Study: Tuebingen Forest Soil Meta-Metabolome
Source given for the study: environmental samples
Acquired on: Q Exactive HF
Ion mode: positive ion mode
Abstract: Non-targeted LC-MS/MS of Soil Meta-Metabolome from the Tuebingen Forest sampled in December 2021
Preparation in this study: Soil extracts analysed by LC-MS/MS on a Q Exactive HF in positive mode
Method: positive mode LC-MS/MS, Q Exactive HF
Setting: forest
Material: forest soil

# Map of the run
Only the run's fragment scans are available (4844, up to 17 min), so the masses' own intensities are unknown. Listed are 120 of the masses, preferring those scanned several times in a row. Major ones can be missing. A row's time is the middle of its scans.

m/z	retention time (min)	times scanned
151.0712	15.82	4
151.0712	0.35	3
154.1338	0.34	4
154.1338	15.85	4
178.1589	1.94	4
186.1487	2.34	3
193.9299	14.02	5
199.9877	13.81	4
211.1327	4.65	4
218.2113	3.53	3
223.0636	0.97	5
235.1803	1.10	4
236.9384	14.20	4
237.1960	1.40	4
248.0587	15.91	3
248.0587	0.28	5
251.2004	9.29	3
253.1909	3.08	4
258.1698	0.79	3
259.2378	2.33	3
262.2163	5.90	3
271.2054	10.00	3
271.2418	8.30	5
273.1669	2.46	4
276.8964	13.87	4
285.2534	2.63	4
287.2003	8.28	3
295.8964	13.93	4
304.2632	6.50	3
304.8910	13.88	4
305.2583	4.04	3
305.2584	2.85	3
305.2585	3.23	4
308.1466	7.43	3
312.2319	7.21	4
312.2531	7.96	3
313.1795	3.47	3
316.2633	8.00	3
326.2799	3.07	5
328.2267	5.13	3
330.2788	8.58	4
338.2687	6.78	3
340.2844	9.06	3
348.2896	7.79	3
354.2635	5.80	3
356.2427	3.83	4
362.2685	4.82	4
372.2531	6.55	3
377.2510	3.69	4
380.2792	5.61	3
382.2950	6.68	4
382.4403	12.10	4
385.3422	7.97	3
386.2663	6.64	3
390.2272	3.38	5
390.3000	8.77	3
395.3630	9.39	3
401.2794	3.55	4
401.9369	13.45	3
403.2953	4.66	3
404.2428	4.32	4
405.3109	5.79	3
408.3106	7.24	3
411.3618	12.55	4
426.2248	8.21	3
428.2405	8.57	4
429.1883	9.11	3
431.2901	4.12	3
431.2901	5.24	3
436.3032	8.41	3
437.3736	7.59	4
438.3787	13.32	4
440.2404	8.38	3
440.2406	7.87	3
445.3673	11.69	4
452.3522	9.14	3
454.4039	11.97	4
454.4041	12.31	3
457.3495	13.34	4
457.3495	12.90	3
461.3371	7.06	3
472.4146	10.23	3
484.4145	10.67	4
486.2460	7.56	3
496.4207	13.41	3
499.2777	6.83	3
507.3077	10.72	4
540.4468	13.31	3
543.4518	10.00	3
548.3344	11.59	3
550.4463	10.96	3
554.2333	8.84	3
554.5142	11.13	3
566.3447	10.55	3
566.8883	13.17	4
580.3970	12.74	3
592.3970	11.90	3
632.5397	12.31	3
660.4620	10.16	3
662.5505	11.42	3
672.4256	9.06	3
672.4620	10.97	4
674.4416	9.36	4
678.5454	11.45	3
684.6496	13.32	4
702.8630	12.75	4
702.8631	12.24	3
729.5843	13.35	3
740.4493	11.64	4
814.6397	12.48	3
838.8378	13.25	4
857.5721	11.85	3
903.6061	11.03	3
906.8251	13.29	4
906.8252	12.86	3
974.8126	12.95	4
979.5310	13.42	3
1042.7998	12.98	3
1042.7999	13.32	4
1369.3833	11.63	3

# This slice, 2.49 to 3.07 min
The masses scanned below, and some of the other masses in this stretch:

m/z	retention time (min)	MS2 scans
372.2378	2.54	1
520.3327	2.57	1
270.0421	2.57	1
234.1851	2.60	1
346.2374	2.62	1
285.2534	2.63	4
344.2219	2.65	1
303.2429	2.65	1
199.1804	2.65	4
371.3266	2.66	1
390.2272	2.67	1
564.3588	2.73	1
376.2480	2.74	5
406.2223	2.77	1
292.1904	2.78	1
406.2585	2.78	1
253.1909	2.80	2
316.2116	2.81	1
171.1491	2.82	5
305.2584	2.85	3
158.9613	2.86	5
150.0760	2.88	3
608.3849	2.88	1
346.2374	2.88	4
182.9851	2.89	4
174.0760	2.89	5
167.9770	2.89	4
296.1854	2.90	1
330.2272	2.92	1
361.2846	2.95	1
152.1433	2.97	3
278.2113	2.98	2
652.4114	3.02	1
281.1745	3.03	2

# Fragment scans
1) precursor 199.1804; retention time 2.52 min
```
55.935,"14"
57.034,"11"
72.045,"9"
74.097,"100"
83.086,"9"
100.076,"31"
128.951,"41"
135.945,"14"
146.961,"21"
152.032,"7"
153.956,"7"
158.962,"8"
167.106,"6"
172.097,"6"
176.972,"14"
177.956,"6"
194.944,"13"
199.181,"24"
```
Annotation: Peaks explained: 100.076 C5H10NO+, 83.086 C6H11+, 74.097 C4H12N+, 72.045 C3H6NO+, 57.034 C3H5O+. Likely formula C11H22N2O ([M+H]+, ion C11H23N2O+). Estimated probability 0.94. Class: Organic carbonic acids and derivatives.
Ranked candidates for C11H22N2O [M+H]+:
- 3-cyclohexyl-1,1-diethylurea, CCN(CC)C(=O)NC1CCCCC1: 0.45
- not listed: 0.55

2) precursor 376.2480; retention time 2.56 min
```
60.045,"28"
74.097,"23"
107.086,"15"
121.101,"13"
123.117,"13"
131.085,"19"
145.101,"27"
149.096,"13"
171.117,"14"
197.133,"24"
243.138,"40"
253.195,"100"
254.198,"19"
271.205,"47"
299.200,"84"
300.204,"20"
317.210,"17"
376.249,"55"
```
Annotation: Fragment formulas: 299.200 C20H27O2+, 271.205 C19H27O+, 253.195 C19H25+, 243.138 C16H19O2+. Composition C22H34NO4+; not identified further. Estimated probability 1.00.

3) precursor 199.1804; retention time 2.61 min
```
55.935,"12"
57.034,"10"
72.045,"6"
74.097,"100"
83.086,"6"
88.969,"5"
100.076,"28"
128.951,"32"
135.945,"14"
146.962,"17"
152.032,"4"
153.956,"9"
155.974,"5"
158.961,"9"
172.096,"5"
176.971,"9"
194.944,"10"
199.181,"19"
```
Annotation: Assigned product ions: 100.076 C5H10NO+, 74.097 C4H12N+, 72.045 C3H6NO+, 57.034 C3H5O+. Likely formula C11H22N2O ([M+H]+, ion C11H23N2O+). Estimated probability 0.94. Class: Organic carbonic acids and derivatives.
Ranked candidates for C11H22N2O [M+H]+:
- 3-cyclohexyl-1,1-diethylurea, CCN(CC)C(=O)NC1CCCCC1: 0.45
- not listed: 0.55

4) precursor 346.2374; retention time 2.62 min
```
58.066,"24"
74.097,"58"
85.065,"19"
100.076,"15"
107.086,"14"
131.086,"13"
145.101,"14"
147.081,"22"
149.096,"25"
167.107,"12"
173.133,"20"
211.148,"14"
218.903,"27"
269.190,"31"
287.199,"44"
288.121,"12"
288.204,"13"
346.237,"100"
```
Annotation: Fragment formulas: 269.190 C19H25O+, 149.096 C10H13O+, 147.081 C10H11O+, 85.065 C5H9O+, 74.097 C4H12N+, 58.066 C3H8N+. Composition C21H32NO3+; not identified further. Estimated probability 0.99.

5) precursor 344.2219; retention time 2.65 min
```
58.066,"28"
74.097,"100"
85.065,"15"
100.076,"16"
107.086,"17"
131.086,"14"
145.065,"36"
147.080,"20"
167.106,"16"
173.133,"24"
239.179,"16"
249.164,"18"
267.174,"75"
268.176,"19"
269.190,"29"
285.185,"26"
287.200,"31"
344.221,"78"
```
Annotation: Assigned product ions: 267.174 C19H23O+, 74.097 C4H12N+. Best ion formula, uncertain: C21H30NO3+. Estimated probability 0.65.

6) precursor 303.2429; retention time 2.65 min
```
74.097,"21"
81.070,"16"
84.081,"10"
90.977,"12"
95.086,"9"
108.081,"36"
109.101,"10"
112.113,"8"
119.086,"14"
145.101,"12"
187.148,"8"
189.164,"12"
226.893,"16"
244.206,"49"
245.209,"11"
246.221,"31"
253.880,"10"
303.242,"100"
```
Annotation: Fragment formulas: 244.206 C17H26N+, 108.081 C7H10N+. Best ion formula, uncertain: C19H31N2O+. Estimated probability 0.57.
Ranked candidates for C19H30N2O [M+H]+:
- CC12CCC(O)CC1=CCC1C2CCC2(C)C(=NN)CCC12: 0.29
- CC12CCC3C(CC=C4CC(N)(N)CCC43C)C1CC=C2O: 0.08
- CC12CCC3C(CCC4=CC(N)(N)CCC43C)C1CC=C2O: 0.05
- not listed: 0.58

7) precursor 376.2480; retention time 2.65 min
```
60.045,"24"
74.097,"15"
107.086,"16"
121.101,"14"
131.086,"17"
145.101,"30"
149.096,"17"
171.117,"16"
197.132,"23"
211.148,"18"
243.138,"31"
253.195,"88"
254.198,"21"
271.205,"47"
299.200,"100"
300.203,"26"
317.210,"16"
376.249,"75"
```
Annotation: Fragments: 299.200 C20H27O2+, 253.195 C19H25+. Composition C22H34NO4+; not identified further. Estimated probability 1.00. Class: Prenol lipids.

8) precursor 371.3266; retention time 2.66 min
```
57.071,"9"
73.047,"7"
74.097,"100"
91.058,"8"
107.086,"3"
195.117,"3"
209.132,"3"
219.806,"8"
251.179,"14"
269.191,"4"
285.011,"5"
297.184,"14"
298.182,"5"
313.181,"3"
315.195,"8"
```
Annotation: Fragment formulas: 74.097 C4H12N+, 57.071 C4H9+. Best ion formula, uncertain: C21H43N2O3+. Estimated probability 0.57.

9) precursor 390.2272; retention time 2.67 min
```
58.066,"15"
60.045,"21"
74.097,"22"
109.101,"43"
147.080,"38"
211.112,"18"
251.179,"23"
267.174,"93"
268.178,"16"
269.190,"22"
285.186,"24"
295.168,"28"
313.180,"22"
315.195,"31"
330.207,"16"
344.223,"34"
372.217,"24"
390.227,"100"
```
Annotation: Assigned ions: 344.223 C21H30NO3+, 267.174 C19H23O+, 147.080 C10H11O+, 109.101 C8H13+. Composition C22H32NO5+; not identified further. Estimated probability 0.99.

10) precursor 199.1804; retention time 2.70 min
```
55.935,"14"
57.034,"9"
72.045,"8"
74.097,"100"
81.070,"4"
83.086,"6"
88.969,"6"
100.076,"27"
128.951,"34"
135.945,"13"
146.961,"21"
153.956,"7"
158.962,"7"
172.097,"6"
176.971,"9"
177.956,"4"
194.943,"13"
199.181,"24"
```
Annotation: Fragments: 100.076 C5H10NO+, 83.086 C6H11+, 81.070 C6H9+, 74.097 C4H12N+, 72.045 C3H6NO+, 57.034 C3H5O+. Likely formula C11H22N2O ([M+H]+, ion C11H23N2O+). Estimated probability 0.93.
Ranked candidates for C11H22N2O [M+H]+:
- 3-cyclohexyl-1,1-diethylurea, CCN(CC)C(=O)NC1CCCCC1: 0.45
- not listed: 0.55

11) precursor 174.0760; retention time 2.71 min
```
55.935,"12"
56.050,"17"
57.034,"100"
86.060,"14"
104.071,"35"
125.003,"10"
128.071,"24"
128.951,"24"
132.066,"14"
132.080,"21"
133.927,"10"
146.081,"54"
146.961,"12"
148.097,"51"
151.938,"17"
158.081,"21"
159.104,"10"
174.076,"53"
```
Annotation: Assigned ions: 146.081 C6H12NO3+, 104.071 C4H10NO2+, 57.034 C3H5O+. Composition C7H12NO4+; not identified further. Estimated probability 0.98.

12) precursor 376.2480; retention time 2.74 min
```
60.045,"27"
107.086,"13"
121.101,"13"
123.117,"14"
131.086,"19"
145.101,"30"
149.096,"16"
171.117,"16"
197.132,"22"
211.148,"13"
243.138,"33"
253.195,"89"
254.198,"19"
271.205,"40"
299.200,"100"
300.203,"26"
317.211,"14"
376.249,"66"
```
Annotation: Fragment formulas: 299.200 C20H27O2+, 271.205 C19H27O+, 253.195 C19H25+. Composition C22H34NO4+; not identified further. Estimated probability 1.00. Class: Prenol lipids.

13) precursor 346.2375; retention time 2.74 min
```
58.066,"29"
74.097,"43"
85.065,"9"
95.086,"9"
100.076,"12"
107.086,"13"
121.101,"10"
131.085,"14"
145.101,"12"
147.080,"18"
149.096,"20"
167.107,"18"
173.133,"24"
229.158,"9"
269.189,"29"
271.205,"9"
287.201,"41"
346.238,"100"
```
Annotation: Assigned product ions: 287.201 C19H27O2+, 74.097 C4H12N+. Composition C21H32NO3+; not identified further. Estimated probability 0.99.

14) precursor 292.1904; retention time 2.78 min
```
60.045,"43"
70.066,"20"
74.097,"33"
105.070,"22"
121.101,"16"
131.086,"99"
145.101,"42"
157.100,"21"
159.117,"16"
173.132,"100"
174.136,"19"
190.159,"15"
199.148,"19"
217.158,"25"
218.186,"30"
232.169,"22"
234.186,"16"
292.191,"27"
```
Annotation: Assigned product ions: 217.158 C15H21O+, 74.097 C4H12N+, 60.045 C2H6NO+. Composition C17H26NO3+; not identified further. Estimated probability 0.99.

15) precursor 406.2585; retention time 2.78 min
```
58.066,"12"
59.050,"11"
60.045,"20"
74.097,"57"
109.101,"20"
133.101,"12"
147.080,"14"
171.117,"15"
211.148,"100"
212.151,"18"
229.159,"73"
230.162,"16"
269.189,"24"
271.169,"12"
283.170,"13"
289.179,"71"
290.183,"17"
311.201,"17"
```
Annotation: Peaks explained: 311.201 C21H27O2+, 289.179 C18H25O3+, 269.189 C19H25O+, 229.159 C16H21O+, 211.148 C16H19+, 109.101 C8H13+. Composition C23H36NO5+; not identified further. Estimated probability 0.99.

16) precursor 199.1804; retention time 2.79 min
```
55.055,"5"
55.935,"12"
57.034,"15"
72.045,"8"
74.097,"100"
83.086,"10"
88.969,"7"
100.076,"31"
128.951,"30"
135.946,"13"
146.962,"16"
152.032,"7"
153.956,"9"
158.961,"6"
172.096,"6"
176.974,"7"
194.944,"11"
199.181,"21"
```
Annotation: Fragments: 100.076 C5H10NO+, 74.097 C4H12N+. Likely formula C11H22N2O ([M+H]+, ion C11H23N2O+). Estimated probability 0.94. Class: Organic carbonic acids and derivatives.
Ranked candidates for C11H22N2O [M+H]+:
- 3-cyclohexyl-1,1-diethylurea, CCN(CC)C(=O)NC1CCCCC1: 0.45
- not listed: 0.55

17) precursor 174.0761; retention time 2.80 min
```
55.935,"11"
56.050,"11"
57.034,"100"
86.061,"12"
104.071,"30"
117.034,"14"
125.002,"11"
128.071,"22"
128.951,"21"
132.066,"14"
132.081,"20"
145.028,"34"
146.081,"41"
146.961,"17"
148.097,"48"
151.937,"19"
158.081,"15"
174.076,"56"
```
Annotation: Fragment formulas: 146.081 C6H12NO3+, 128.071 C6H10NO2+, 104.071 C4H10NO2+, 57.034 C3H5O+. Composition C7H12NO4+; not identified further. Estimated probability 0.98.

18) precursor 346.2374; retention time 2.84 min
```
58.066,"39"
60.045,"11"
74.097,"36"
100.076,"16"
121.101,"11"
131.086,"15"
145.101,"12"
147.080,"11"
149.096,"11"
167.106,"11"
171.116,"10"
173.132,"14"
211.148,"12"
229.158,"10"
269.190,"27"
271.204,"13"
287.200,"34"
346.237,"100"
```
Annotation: Fragments: 287.200 C19H27O2+, 74.097 C4H12N+, 58.066 C3H8N+. Composition C21H32NO3+; not identified further. Estimated probability 0.99.

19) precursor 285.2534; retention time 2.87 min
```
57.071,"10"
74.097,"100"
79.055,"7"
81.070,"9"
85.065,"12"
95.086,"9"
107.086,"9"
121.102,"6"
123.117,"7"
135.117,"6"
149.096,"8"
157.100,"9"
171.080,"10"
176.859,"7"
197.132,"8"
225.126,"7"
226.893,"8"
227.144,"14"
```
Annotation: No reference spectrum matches. No formula scored well. Low-mass fragments fit 95.086 C7H11+, 85.065 C5H9O+.

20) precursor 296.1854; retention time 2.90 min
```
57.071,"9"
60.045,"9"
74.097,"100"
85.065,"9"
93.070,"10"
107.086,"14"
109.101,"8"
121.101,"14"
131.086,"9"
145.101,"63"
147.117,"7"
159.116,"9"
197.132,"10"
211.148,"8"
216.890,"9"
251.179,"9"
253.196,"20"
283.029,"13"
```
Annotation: Fragments: 107.086 C8H11+, 74.097 C4H12N+. Composition C16H26NO4+; not identified further. Estimated probability 0.99.

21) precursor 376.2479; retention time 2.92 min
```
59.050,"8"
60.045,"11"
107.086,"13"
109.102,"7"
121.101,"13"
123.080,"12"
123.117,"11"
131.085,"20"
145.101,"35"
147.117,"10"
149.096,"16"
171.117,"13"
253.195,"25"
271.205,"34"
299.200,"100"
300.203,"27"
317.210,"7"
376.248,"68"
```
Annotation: Assigned product ions: 299.200 C20H27O2+, 271.205 C19H27O+, 253.195 C19H25+, 171.117 C13H15+, 149.096 C10H13O+, 107.086 C8H11+. Composition C22H34NO4+; not identified further. Estimated probability 1.00.

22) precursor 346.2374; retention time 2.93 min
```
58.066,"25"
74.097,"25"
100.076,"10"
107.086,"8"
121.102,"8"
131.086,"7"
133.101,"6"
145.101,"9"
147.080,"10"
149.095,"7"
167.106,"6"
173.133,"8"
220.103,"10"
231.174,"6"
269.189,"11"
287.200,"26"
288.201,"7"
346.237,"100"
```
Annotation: Assigned ions: 287.200 C19H27O2+, 269.189 C19H25O+, 147.080 C10H11O+, 100.076 C5H10NO+, 74.097 C4H12N+, 58.066 C3H8N+. Composition C21H32NO3+; not identified further. Estimated probability 0.99.

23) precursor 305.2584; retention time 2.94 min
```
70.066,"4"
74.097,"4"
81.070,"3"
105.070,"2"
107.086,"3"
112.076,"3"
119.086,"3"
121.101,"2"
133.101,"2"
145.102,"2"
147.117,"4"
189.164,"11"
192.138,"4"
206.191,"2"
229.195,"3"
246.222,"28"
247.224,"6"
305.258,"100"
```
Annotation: Fragment formulas: 246.222 C17H28N+, 229.195 C17H25+, 192.138 C12H18NO+, 189.164 C14H21+, 74.097 C4H12N+, 70.066 C4H8N+. Best ion formula, uncertain: C19H33N2O+. Estimated probability 0.82.

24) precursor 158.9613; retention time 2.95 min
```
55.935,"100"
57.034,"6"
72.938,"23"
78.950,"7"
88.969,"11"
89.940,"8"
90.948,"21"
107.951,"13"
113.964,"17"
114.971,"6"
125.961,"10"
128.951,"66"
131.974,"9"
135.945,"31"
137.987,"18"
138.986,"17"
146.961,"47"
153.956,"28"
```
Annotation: Likely salt cluster ion. Estimated probability 0.80.

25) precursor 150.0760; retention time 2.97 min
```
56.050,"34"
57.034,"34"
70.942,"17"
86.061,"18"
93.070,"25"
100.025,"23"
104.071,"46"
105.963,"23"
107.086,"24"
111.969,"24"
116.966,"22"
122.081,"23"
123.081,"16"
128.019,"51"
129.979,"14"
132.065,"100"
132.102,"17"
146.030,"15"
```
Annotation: Assigned product ions: 132.065 C5H10NO3+, 104.071 C4H10NO2+, 56.050 C3H6N+. Likely formula C5H11NO4 ([M+H]+, ion C5H12NO4+). Some main peaks are unassigned, so the spectrum may be mixed.

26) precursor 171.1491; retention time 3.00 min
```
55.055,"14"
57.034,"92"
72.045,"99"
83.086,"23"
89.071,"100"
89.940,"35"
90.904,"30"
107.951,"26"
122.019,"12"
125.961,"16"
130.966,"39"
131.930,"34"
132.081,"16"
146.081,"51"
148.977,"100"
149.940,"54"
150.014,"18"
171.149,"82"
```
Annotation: Peaks explained: 89.071 C3H9N2O+, 83.086 C6H11+, 72.045 C3H6NO+, 57.034 C3H5O+, 55.055 C4H7+. Likely formula C9H18N2O ([M+H]+, ion C9H19N2O+). Some main peaks are unassigned, so the spectrum may be mixed.

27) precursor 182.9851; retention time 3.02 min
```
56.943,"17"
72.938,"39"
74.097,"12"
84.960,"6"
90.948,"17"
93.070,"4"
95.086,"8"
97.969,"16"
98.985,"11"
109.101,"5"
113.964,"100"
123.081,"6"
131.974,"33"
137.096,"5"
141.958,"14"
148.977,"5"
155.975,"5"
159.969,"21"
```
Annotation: Likely inorganic or metal-containing ion. Estimated probability 0.80.

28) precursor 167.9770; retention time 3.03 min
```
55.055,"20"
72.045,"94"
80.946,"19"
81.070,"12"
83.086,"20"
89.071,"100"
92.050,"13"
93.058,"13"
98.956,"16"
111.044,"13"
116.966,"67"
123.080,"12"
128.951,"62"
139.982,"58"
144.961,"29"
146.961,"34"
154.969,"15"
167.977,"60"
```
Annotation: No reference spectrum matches. No formula scored well. Neutral losses: CO to 139.982.

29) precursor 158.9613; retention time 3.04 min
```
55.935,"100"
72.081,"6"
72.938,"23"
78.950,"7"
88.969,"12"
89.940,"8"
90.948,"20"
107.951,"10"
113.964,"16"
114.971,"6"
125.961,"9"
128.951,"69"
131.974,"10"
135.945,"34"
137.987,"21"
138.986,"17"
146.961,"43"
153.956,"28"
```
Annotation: Likely salt cluster ion. Estimated probability 0.80.

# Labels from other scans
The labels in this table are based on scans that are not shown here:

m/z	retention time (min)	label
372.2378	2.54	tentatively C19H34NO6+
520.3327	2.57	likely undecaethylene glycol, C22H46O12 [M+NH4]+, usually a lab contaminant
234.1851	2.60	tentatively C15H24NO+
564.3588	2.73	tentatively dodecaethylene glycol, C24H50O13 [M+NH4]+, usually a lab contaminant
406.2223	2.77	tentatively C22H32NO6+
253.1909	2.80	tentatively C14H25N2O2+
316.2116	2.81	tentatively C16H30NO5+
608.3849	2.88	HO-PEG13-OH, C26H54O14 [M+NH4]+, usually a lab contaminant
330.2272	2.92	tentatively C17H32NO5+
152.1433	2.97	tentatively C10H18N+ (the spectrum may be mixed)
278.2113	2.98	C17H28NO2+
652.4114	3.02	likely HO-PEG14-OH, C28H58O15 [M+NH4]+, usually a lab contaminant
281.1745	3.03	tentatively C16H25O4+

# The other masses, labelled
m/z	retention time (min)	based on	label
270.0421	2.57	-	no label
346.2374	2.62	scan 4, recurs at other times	C21H32NO3+ (perhaps background, or a peak's tail)
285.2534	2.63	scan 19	no label
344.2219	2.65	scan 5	tentatively C21H30NO3+
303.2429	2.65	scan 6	tentatively C19H31N2O+
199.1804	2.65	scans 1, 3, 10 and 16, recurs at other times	probably C11H22N2O [M+H]+ (perhaps background, or a peak's tail)
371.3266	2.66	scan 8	tentatively C21H43N2O3+
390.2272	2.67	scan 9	C22H32NO5+
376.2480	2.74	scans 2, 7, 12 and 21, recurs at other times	C22H34NO4+ (perhaps background, or a peak's tail)
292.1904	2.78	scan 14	C17H26NO3+
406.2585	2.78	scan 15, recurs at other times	C23H36NO5+ (perhaps background, or a peak's tail)
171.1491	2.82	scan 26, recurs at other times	probably C9H18N2O [M+H]+ (the spectrum may be mixed) (perhaps background, or a peak's tail)
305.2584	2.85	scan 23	tentatively C19H33N2O+
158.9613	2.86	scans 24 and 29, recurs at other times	probably a salt cluster ion (perhaps background, or a peak's tail)
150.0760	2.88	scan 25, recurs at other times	probably C5H11NO4 [M+H]+ (the spectrum may be mixed) (perhaps background, or a peak's tail)
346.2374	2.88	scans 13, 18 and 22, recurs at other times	C21H32NO3+ (perhaps background, or a peak's tail)
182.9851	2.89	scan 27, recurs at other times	probably an inorganic or metal-containing ion (perhaps background, or a peak's tail)
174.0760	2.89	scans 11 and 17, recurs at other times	C7H12NO4+ (perhaps background, or a peak's tail)
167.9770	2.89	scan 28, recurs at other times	no label (perhaps background, or a peak's tail)
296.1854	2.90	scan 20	C16H26NO4+
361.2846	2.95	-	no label